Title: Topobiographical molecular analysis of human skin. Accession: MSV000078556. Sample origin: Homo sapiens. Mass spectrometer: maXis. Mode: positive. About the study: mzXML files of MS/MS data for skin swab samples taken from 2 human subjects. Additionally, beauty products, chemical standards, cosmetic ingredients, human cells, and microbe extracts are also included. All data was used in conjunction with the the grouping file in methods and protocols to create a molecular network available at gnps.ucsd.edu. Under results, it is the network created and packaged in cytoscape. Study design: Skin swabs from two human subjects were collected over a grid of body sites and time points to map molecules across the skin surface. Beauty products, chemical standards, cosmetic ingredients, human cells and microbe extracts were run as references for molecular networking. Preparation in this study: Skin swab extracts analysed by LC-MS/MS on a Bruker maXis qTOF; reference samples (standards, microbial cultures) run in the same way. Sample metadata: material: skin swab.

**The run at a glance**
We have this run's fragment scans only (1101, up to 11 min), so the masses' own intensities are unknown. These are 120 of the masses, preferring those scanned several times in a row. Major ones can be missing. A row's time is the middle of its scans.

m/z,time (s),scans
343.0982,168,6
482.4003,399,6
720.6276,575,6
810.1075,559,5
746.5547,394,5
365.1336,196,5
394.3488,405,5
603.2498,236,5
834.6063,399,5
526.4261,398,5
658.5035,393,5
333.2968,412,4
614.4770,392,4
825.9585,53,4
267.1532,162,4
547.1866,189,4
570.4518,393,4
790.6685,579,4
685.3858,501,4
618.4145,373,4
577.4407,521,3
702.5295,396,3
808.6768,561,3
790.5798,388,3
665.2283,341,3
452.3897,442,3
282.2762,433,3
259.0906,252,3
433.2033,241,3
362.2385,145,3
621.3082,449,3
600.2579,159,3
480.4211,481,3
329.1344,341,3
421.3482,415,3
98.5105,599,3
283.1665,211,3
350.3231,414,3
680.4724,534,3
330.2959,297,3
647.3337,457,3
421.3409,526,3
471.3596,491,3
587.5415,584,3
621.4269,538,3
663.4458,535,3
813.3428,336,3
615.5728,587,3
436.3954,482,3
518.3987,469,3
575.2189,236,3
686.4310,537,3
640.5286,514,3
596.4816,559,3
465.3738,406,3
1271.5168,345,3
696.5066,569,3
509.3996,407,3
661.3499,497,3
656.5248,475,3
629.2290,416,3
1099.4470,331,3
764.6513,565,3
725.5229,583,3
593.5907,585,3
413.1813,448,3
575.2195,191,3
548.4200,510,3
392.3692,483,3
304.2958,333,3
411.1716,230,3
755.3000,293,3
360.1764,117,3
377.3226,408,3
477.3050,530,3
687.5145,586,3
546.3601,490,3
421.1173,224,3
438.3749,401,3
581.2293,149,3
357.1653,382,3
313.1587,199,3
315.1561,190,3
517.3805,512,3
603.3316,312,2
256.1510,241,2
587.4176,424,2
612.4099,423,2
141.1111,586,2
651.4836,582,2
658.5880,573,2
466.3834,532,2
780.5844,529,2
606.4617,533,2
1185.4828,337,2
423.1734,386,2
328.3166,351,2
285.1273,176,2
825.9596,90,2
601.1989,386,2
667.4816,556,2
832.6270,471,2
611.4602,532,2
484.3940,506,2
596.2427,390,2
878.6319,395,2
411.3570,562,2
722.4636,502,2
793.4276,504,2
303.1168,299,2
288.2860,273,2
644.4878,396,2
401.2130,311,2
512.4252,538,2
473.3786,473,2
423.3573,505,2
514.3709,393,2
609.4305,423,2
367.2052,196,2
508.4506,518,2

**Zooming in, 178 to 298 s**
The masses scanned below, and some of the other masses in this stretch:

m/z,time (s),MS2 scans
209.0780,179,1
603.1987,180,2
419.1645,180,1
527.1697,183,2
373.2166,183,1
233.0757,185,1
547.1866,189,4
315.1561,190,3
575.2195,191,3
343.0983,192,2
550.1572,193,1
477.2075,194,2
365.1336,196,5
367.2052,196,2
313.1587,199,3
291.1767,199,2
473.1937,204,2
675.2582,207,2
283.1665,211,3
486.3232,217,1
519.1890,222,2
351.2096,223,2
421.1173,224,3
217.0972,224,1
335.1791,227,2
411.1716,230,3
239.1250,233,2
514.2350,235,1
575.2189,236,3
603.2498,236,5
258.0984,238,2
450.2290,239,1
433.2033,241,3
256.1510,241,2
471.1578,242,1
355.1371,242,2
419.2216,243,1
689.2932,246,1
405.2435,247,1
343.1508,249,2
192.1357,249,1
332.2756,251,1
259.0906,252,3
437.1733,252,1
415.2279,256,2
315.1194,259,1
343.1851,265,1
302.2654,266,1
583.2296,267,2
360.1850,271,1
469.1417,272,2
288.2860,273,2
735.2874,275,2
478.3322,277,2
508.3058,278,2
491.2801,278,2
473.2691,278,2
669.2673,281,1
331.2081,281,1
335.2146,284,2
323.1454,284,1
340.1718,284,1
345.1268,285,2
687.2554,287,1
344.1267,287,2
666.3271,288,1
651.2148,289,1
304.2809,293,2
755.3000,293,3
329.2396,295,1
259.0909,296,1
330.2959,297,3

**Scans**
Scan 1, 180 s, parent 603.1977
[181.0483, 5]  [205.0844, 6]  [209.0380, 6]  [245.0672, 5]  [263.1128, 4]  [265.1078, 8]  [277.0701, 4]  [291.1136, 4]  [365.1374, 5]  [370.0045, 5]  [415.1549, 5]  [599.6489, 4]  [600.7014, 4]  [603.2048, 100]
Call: Best ion formula, uncertain: C28H36NaO13+. This scan alone may not settle the call.
Fragment ions:
  603.2048 C28H36NaO13+ precursor
  277.0701 C14H13O6+
  265.1078 C14H17O5+
  263.1128 C11H19O7+
  181.0483 C9H9O4+

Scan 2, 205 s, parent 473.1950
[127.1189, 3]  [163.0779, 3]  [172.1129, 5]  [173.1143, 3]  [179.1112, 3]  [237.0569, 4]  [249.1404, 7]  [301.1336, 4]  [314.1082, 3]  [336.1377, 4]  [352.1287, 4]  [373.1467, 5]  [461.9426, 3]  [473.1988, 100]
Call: Best ion formula, uncertain: C20H34NaO11+. Another ion of the same compound would help confirm this.

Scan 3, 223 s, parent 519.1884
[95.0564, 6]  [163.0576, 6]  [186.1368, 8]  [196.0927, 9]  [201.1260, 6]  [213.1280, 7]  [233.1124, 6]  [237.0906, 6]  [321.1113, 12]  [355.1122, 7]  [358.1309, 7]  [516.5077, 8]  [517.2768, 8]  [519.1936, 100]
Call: Best ion formula, uncertain: C23H32N2NaO10+. Another ion of the same compound would help confirm this.
Fragment ions:
  519.1936 C23H32N2NaO10+ precursor
  237.0906 C16H13O2+
  213.1280 C15H17O+
  196.0927 C8H15NNaO3+
  163.0576 C6H11O5+
  95.0564 C3H8N2Na+

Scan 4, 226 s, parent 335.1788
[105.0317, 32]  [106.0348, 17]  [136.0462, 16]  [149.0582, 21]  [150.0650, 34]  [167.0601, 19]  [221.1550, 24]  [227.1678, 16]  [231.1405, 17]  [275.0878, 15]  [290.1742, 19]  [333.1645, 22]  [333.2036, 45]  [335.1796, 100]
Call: Best ion formula, uncertain: C17H28NaO5+. Another ion of the same compound would help confirm this.

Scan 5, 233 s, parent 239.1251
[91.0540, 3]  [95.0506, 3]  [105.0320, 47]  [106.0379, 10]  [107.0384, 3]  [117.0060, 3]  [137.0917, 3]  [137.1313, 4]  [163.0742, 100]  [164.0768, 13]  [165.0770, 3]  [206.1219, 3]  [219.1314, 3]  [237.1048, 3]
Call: Best ion formula, uncertain: C13H19O4+. This scan alone may not settle the call.
Candidates for C13H18O4 [M+H]+, with the chance of each:
  1-(2-hydroxypropoxy)propan-2-yl benzoate, CC(O)COCC(C)OC(=O)c1ccccc1 (0.19)
  3-(3-hydroxypropoxy)propyl benzoate, O=C(OCCCOCCCO)c1ccccc1 (0.07)
  2-(2-hydroxypropoxy)propyl benzoate, CC(O)COC(C)COC(=O)c1ccccc1 (0.03)
  1-(1-hydroxypropan-2-yloxy)propan-2-yl benzoate, CC(CO)OCC(C)OC(=O)c1ccccc1 (0.03)
  something else (0.68)
Fragment ions:
  163.0742 C10H11O2+ (loss of C3H8O2)
  137.1313 C10H17+ (loss of C3H2O4)
  105.0320 C7H5O+ (loss of C6H14O3)

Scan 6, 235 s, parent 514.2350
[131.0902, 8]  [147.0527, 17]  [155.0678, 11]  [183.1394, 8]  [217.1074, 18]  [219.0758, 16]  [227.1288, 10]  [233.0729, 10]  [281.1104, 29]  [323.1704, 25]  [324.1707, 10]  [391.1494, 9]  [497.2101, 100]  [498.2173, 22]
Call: Best ion formula, uncertain: C23H36N3O10+. This scan alone may not settle the call.
Fragment ions:
  497.2101 C23H33N2O10+ (loss of NH3)
  281.1104 C13H17N2O5+
  233.0729 C8H13N2O6+
  219.0758 C11H11N2O3+
  217.1074 C10H17O5+
  147.0527 C8H7N2O+

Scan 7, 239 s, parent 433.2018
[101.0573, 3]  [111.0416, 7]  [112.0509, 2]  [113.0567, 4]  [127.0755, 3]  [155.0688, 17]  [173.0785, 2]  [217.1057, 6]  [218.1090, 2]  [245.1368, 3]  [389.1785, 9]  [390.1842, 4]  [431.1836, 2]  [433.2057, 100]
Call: [M+H]+ of C20H32O10; best candidate, uncertain: 1,4,7,14,17,20-hexaoxacyclohexacosane-8,13,21,26-tetrone, O=C1CCCCC(=O)OCCOCCOC(=O)CCCCC(=O)OCCOCCO1. Likely class: Carboxylic acids and derivatives. This scan alone may not settle the call.
Candidates for C20H32O10 [M+H]+, with the chance of each:
  1,4,7,14,17,20-hexaoxacyclohexacosane-8,13,21,26-tetrone, O=C1CCCCC(=O)OCCOCCOC(=O)CCCCC(=O)OCCOCCO1 (0.61)
  something else (0.39)
Fragment ions:
  433.2057 C20H33O10+ precursor
  389.1785 C18H29O9+ (loss of C2H4O)
  245.1368 C12H21O5+ (loss of C8H12O5)
  217.1057 C10H17O5+
  173.0785 C8H13O4+
  155.0688 C8H11O3+
  127.0755 C7H11O2+
  111.0416 C6H7O2+
  101.0573 C5H9O2+

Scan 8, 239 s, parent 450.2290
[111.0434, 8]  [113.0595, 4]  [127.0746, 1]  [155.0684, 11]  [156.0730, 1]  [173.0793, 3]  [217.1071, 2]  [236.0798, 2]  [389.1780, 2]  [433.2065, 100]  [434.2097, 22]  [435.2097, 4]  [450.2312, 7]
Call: Elutes with scan 7, and together they fit one molecule, C20H32O10, as [M+H]+ there and [M+NH4]+ here. [M+NH4]+ of C20H32O10; best candidate, uncertain: 1,4,7,14,17,20-hexaoxacyclohexacosane-8,13,21,26-tetrone, O=C1CCCCC(=O)OCCOCCOC(=O)CCCCC(=O)OCCOCCO1. Likely class: Carboxylic acids and derivatives.
Candidates for C20H32O10 [M+NH4]+, with the chance of each:
  1,4,7,14,17,20-hexaoxacyclohexacosane-8,13,21,26-tetrone, O=C1CCCCC(=O)OCCOCCOC(=O)CCCCC(=O)OCCOCCO1 (0.53)
  C1COC2COC3C(COC23)OCCOCCOC2COC3C(COC23)OCCO1 (0.09)
  something else (0.38)
Fragment ions:
  450.2312 C20H36NO10+ precursor
  433.2065 C20H33O10+ (loss of NH3)
  155.0684 C8H11O3+
  111.0434 C6H7O2+

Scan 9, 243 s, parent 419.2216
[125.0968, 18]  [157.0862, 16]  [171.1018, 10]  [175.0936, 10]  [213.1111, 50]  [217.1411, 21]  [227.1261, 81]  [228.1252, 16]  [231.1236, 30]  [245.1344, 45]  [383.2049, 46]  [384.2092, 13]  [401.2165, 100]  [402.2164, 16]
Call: Best ion formula, uncertain: C20H35O9+.
Fragment ions:
  401.2165 C20H33O8+ (loss of H2O)
  383.2049 C20H31O7+ (loss of 2 H2O)
  245.1344 C12H21O5+ (loss of C8H14O4)
  231.1236 C11H19O5+ (loss of C9H16O4)
  227.1261 C12H19O4+ (loss of C8H16O5)
  217.1411 C11H21O4+
  213.1111 C11H17O4+
  175.0936 C8H15O4+
  171.1018 C9H15O3+
  157.0862 C8H13O3+
  125.0968 C8H13O+

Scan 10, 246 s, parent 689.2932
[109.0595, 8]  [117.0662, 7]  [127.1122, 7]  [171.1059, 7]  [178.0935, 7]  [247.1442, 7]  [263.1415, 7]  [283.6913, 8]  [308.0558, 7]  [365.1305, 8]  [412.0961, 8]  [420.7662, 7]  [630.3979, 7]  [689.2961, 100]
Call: Likely formula C30H50O16 ([M+Na]+, ion C30H50NaO16+). Likely class: Carboxylic acids and derivatives. Another ion of the same compound would help confirm this.
Fragment ions:
  689.2961 C30H50NaO16+ precursor
  127.1122 C8H15O+

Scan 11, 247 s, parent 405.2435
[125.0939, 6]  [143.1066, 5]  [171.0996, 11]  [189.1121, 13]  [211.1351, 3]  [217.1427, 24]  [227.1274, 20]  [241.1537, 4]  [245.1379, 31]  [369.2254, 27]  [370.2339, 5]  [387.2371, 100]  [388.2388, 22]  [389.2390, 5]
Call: Best ion formula, uncertain: C20H37O8+.
Fragment ions:
  387.2371 C20H35O7+ (loss of H2O)
  369.2254 C20H33O6+ (loss of 2 H2O)
  245.1379 C12H21O5+ (loss of C8H16O3)
  227.1274 C12H19O4+ (loss of C8H18O4)
  217.1427 C11H21O4+ (loss of C9H16O4)
  189.1121 C9H17O4+
  171.0996 C9H15O3+
  143.1066 C8H15O2+
  125.0939 C8H13O+

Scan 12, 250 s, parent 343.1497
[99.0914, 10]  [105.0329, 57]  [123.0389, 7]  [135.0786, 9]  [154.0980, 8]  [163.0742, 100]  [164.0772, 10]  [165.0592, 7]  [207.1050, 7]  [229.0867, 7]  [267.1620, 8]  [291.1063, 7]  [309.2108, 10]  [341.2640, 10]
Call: [M+H]+ of C20H22O5; a weak lead is Di(propylene glycol) dibenzoate, CC(COCC(C)OC(=O)c1ccccc1)OC(=O)c1ccccc1 or something close to it. This scan alone may not settle the call.
Candidates for C20H22O5 [M+H]+, with the chance of each:
  Di(propylene glycol) dibenzoate, CC(COCC(C)OC(=O)c1ccccc1)OC(=O)c1ccccc1 (0.33)
  2-(2-benzoyloxypropoxy)propyl benzoate, CC(COC(=O)c1ccccc1)OCC(C)OC(=O)c1ccccc1 (0.21)
  3-(3-benzoyloxypropoxy)propyl benzoate, O=C(OCCCOCCCOC(=O)c1ccccc1)c1ccccc1 (0.07)
  something else (0.39)
Fragment ions:
  229.0867 C14H13O3+ (loss of C6H10O2)
  163.0742 C10H11O2+ (loss of C10H12O3)
  135.0786 C9H11O+
  105.0329 C7H5O+

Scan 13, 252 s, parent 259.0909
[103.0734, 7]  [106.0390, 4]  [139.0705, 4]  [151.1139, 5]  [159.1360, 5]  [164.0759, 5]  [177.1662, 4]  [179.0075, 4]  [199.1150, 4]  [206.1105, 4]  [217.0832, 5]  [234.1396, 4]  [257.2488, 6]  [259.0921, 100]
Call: Best ion formula, uncertain: C13H16NaO4+. Another ion of the same compound would help confirm this.

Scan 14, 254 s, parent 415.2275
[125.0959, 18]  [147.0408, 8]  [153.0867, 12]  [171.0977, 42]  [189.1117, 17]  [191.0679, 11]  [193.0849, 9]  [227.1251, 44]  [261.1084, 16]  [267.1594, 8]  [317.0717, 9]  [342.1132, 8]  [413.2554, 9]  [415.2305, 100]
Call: Best ion formula, uncertain: C21H35O8+. May be an in-source fragment.

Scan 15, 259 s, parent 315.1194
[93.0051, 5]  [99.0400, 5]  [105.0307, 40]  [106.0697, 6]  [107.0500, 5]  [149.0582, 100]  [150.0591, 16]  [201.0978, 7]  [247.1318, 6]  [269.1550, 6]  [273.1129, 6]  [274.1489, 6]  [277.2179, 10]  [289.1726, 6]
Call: [M+H]+ of C18H18O5; a weak lead is Diethylene glycol dibenzoate, O=C(OCCOCCOC(=O)c1ccccc1)c1ccccc1 or something close to it. This scan alone may not settle the call.
Candidates for C18H18O5 [M+H]+, with the chance of each:
  Diethylene glycol dibenzoate, O=C(OCCOCCOC(=O)c1ccccc1)c1ccccc1 (0.31)
  something else (0.69)
Fragment ions:
  273.1129 C16H17O4+ (loss of C2H2O)
  149.0582 C9H9O2+ (loss of C9H10O3)
  107.0500 C7H7O+

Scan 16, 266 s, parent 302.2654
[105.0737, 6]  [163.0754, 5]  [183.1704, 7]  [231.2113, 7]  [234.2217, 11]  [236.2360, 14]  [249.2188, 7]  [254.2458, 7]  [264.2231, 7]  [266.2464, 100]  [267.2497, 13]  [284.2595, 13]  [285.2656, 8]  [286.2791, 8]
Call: Best ion formula, uncertain: C17H36NO3+. This scan alone may not settle the call.
Fragment ions:
  284.2595 C17H34NO2+ (loss of H2O)
  266.2464 C17H32NO+ (loss of 2 H2O)
  254.2458 C16H32NO+ (loss of CH4O2)
  249.2188 C17H29O+ (loss of 2 H2O + NH3)
  236.2360 C16H30N+
  234.2217 C16H28N+
  231.2113 C17H27+

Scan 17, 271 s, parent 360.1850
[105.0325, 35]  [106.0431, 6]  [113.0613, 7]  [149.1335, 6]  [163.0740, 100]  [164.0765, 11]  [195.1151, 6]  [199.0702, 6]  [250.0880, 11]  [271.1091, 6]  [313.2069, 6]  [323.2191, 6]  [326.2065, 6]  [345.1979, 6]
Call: [M+NH4]+ of C20H22O5; a weak lead is Di(propylene glycol) dibenzoate, CC(COCC(C)OC(=O)c1ccccc1)OC(=O)c1ccccc1 or something close to it.
Candidates for C20H22O5 [M+NH4]+, with the chance of each:
  Di(propylene glycol) dibenzoate, CC(COCC(C)OC(=O)c1ccccc1)OC(=O)c1ccccc1 (0.43)
  2-(2-benzoyloxypropoxy)propyl benzoate, CC(COC(=O)c1ccccc1)OCC(C)OC(=O)c1ccccc1 (0.09)
  3-(2-benzoyloxypropoxy)propyl benzoate, CC(COCCCOC(=O)c1ccccc1)OC(=O)c1ccccc1 (0.04)
  something else (0.44)
Fragment ions:
  271.1091 C20H15O+
  195.1151 C15H15+ (loss of C5H11NO5)
  163.0740 C10H11O2+ (loss of C10H15NO3)
  149.1335 C11H17+
  105.0325 C7H5O+

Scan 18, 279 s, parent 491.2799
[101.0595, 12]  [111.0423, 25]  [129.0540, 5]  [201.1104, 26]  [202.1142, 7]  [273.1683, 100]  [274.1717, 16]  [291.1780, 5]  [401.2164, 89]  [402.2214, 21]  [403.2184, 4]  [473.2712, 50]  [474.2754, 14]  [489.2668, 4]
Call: [M+H]+ of C24H42O10; best candidate, uncertain: O=C(CCCCC(=O)OCCCCOC(=O)CCCCC(=O)OCCCCO)OCCCCO. Likely class: Carboxylic acids and derivatives.
Candidates for C24H42O10 [M+H]+, with the chance of each:
  O=C(CCCCC(=O)OCCCCOC(=O)CCCCC(=O)OCCCCO)OCCCCO (0.62)
  something else (0.38)
Fragment ions:
  473.2712 C24H41O9+ (loss of H2O)
  401.2164 C20H33O8+ (loss of C4H10O2)
  291.1780 C14H27O6+
  273.1683 C14H25O5+
  201.1104 C10H17O4+
  129.0540 C6H9O3+
  111.0423 C6H7O2+
  101.0595 C5H9O2+

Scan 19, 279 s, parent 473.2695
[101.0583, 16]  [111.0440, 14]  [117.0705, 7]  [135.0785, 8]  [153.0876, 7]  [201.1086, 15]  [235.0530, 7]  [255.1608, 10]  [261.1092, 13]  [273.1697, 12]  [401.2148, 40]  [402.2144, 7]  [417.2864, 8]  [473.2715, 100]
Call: Appears at about the same time as scan 18, and the two masses fit one molecule, C24H42O10, as [M+H]+ there and [M+H-H2O]+ here. That would make the ion C24H41O9+.

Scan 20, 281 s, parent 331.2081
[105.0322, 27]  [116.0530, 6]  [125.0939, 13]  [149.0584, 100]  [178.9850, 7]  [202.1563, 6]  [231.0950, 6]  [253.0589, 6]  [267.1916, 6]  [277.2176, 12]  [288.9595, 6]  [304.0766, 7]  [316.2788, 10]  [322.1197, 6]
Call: Best ion formula, uncertain: C17H31O6+. This scan alone may not settle the call.
Fragment ions:
  267.1916 C16H27O3+ (loss of CH2O2 + H2O)
  149.0584 C9H9O2+
  125.0939 C8H13O+
  105.0322 C7H5O+

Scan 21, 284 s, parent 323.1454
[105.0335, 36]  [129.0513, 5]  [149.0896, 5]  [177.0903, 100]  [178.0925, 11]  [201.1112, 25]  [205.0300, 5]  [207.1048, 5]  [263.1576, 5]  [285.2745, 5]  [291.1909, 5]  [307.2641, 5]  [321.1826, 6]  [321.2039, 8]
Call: Likely formula C17H22O6 ([M+H]+, ion C17H23O6+). This scan alone may not settle the call.
Fragment ions:
  201.1112 C10H17O4+ (loss of C7H6O2)
  177.0903 C11H13O2+ (loss of C6H10O4)
  105.0335 C7H5O+

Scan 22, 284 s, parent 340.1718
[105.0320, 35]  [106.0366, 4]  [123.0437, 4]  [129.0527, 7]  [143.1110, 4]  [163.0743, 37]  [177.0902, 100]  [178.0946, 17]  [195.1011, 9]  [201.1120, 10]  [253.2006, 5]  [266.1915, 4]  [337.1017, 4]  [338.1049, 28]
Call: Elutes with scan 21, and the two masses fit one molecule, C17H22O6, as [M+H]+ there and [M+NH4]+ here. The ion is then C17H26NO6+.
Fragment ions:
  201.1120 C10H17O4+ (loss of C7H9NO2)
  195.1011 C11H15O3+ (loss of C6H11NO3)
  177.0902 C11H13O2+ (loss of C6H13NO4)
  163.0743 C10H11O2+ (loss of C7H15NO4)
  129.0527 C6H9O3+
  123.0437 C7H7O2+
  105.0320 C7H5O+

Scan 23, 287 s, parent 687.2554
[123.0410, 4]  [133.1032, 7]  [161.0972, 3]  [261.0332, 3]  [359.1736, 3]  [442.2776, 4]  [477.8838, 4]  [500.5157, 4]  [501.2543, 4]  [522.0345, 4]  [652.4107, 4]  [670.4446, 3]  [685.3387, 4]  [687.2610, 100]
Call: Best ion formula, uncertain: C30H48KO15+. Another ion of the same compound would help confirm this.

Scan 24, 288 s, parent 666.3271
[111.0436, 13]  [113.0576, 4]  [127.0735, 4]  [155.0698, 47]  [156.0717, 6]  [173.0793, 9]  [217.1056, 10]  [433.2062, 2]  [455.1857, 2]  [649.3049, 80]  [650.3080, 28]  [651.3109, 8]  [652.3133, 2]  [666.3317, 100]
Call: Best ion formula, uncertain: C30H52NO15+. This scan alone may not settle the call.
Candidates for C30H48O15 [M+NH4]+, with the chance of each:
  O=C1CCCCC(=O)OCCOCCOC(=O)CCCCC(=O)OCCOCCOC(=O)CCCCC(=O)OCCOCCO1 (in silico) (0.13)
  something else (0.87)
Fragment ions:
  666.3317 C30H52NO15+ precursor
  649.3049 C30H49O15+ (loss of NH3)
  217.1056 C10H17O5+
  173.0793 C8H13O4+
  155.0698 C8H11O3+
  127.0735 C7H11O2+
  113.0576 C6H9O2+
  111.0436 C6H7O2+

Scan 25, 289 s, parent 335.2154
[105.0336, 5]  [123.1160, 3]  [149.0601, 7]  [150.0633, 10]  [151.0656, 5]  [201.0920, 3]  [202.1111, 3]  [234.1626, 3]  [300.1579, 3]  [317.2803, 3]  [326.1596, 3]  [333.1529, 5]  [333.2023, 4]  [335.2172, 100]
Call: Best ion formula, uncertain: C18H32NaO4+. Another ion of the same compound would help confirm this.

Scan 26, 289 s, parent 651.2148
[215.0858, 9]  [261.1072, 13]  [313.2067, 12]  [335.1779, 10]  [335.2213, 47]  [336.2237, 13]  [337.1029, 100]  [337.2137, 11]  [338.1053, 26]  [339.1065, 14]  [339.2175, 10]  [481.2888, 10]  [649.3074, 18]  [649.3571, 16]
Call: Best ion formula, uncertain: C36H36NaO10+. Another ion of the same compound would help confirm this.

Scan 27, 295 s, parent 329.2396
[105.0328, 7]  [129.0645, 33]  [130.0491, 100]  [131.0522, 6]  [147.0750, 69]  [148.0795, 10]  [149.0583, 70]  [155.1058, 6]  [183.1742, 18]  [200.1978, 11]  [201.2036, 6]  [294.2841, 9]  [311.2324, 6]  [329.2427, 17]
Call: [M+H]+ of C17H32N2O4; a weak lead is 5-amino-2-(dodecanoylamino)-5-oxopentanoic acid, CCCCCCCCCCCC(=O)NC(CCC(N)=O)C(=O)O or something close to it. Likely class: Carboxylic acids and derivatives.
Fragment ions:
  329.2427 C17H33N2O4+ precursor
  311.2324 C17H31N2O3+ (loss of H2O)
  200.1978 C12H26NO+ (loss of C5H7NO3)
  183.1742 C12H23O+ (loss of C5H10N2O3)
  155.1058 C9H15O2+ (loss of C8H18N2O2)
  149.0583 C9H9O2+
  147.0750 C5H11N2O3+ (loss of C12H22O)
  130.0491 C5H8NO3+ (loss of C12H25NO)
  129.0645 C5H9N2O2+
  105.0328 C7H5O+

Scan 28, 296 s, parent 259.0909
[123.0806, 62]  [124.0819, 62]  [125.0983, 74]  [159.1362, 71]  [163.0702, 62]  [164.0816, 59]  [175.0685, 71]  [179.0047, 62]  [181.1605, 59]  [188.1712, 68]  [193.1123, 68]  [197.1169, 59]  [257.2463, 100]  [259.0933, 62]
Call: Ion formula C13H16NaO4+; adduct and structure open. Another ion of the same compound would help confirm this. Much of the strong signal is not assigned to this ion.

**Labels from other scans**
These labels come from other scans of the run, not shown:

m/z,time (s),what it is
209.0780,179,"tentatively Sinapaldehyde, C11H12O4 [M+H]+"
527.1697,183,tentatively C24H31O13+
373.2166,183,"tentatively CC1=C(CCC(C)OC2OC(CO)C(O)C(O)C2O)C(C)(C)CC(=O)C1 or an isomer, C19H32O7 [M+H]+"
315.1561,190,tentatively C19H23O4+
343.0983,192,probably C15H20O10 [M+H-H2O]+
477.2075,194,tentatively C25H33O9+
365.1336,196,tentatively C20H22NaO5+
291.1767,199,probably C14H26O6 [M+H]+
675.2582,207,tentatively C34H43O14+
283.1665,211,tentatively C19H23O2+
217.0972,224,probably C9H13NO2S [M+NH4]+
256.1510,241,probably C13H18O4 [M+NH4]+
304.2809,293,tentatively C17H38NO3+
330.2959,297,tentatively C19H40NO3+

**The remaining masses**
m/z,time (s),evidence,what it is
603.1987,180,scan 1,tentatively C28H36NaO13+
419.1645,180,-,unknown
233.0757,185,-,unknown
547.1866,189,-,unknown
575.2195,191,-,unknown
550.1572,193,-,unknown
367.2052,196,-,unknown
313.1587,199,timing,probably [M+Na]+ of the molecule that gives 291.1767 (C14H26O6)
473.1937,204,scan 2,tentatively C20H34NaO11+
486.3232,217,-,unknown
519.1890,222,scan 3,tentatively C23H32N2NaO10+
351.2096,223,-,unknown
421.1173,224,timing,probably [2M+Na]+ of the molecule that gives 217.0972 (C9H13NO2S)
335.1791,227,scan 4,tentatively C17H28NaO5+
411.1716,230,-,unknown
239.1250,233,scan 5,tentatively C13H19O4+
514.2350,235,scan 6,tentatively C23H36N3O10+
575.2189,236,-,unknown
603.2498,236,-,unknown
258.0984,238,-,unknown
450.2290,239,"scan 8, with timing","probably [M+NH4]+ of the molecule that gives 433.2033 (C20H32O10), usually a lab contaminant"
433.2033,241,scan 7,"tentatively 1,4,7,14,17,20-hexaoxacyclohexacosane-8,13,21,26-tetrone, C20H32O10 [M+H]+, usually a lab contaminant"
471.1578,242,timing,"probably [M+K]+ of the molecule that gives 433.2033 (C20H32O10), usually a lab contaminant"
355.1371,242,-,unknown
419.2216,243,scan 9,tentatively C20H35O9+
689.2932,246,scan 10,probably C30H50O16 [M+Na]+
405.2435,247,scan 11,tentatively C20H37O8+
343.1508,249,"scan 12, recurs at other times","tentatively Di(propylene glycol) dibenzoate or an isomer, C20H22O5 [M+H]+, usually a lab contaminant (perhaps background, or a peak's tail)"
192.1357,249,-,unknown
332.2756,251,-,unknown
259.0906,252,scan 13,tentatively C13H16NaO4+
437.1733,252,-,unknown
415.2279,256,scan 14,tentatively C21H35O8+
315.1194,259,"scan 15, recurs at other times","tentatively Diethylene glycol dibenzoate or an isomer, C18H18O5 [M+H]+, usually a lab contaminant (perhaps background, or a peak's tail)"
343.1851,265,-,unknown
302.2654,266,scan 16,tentatively C17H36NO3+
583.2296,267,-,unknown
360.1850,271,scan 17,"tentatively Di(propylene glycol) dibenzoate or an isomer, C20H22O5 [M+NH4]+, usually a lab contaminant"
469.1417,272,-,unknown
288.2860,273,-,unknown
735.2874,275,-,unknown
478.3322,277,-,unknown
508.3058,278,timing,"probably [M+NH4]+ of the molecule that gives 491.2801 (C24H42O10), usually a lab contaminant"
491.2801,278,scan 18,"tentatively O=C(CCCCC(=O)OCCCCOC(=O)CCCCC(=O)OCCCCO)OCCCCO, C24H42O10 [M+H]+, usually a lab contaminant"
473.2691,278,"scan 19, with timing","probably [M+H-H2O]+ of the molecule that gives 491.2801 (C24H42O10), usually a lab contaminant"
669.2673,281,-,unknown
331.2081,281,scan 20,tentatively C17H31O6+
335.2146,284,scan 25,tentatively C18H32NaO4+
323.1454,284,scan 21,probably C17H22O6 [M+H]+
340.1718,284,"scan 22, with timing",probably [M+NH4]+ of the molecule that gives 323.1454 (C17H22O6)
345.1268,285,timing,probably [M+Na]+ of the molecule that gives 323.1454 (C17H22O6)
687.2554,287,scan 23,tentatively C30H48KO15+
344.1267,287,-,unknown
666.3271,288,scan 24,tentatively C30H52NO15+
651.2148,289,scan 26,tentatively C36H36NaO10+
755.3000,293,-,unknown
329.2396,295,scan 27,"tentatively 5-amino-2-(dodecanoylamino)-5-oxopentanoic acid or an isomer, C17H32N2O4 [M+H]+"
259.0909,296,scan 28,probably C13H16NaO4+ (the spectrum may be mixed)

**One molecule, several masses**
- At 199 s, 2 masses probably come from one molecule, C14H26O6: 291.1767 [M+H]+ and 313.1587 [M+Na]+.
- At 224 s, 2 masses probably come from one molecule, C9H13NO2S: 217.0972 [M+NH4]+ and 421.1173 [2M+Na]+.
- At 241 s, 3 masses probably come from one molecule, tentatively 1,4,7,14,17,20-hexaoxacyclohexacosane-8,13,21,26-tetrone (C20H32O10), usually a lab contaminant: 433.2033 [M+H]+, 450.2290 [M+NH4]+ and 471.1578 [M+K]+.
- At 278 s, 3 masses probably come from one molecule, tentatively O=C(CCCCC(=O)OCCCCOC(=O)CCCCC(=O)OCCCCO)OCCCCO (C24H42O10), usually a lab contaminant: 491.2801 [M+H]+, 508.3058 [M+NH4]+ and 473.2691 [M+H-H2O]+.
- At 284 s, 3 masses probably come from one molecule, C17H22O6: 323.1454 [M+H]+, 345.1268 [M+Na]+ and 340.1718 [M+NH4]+.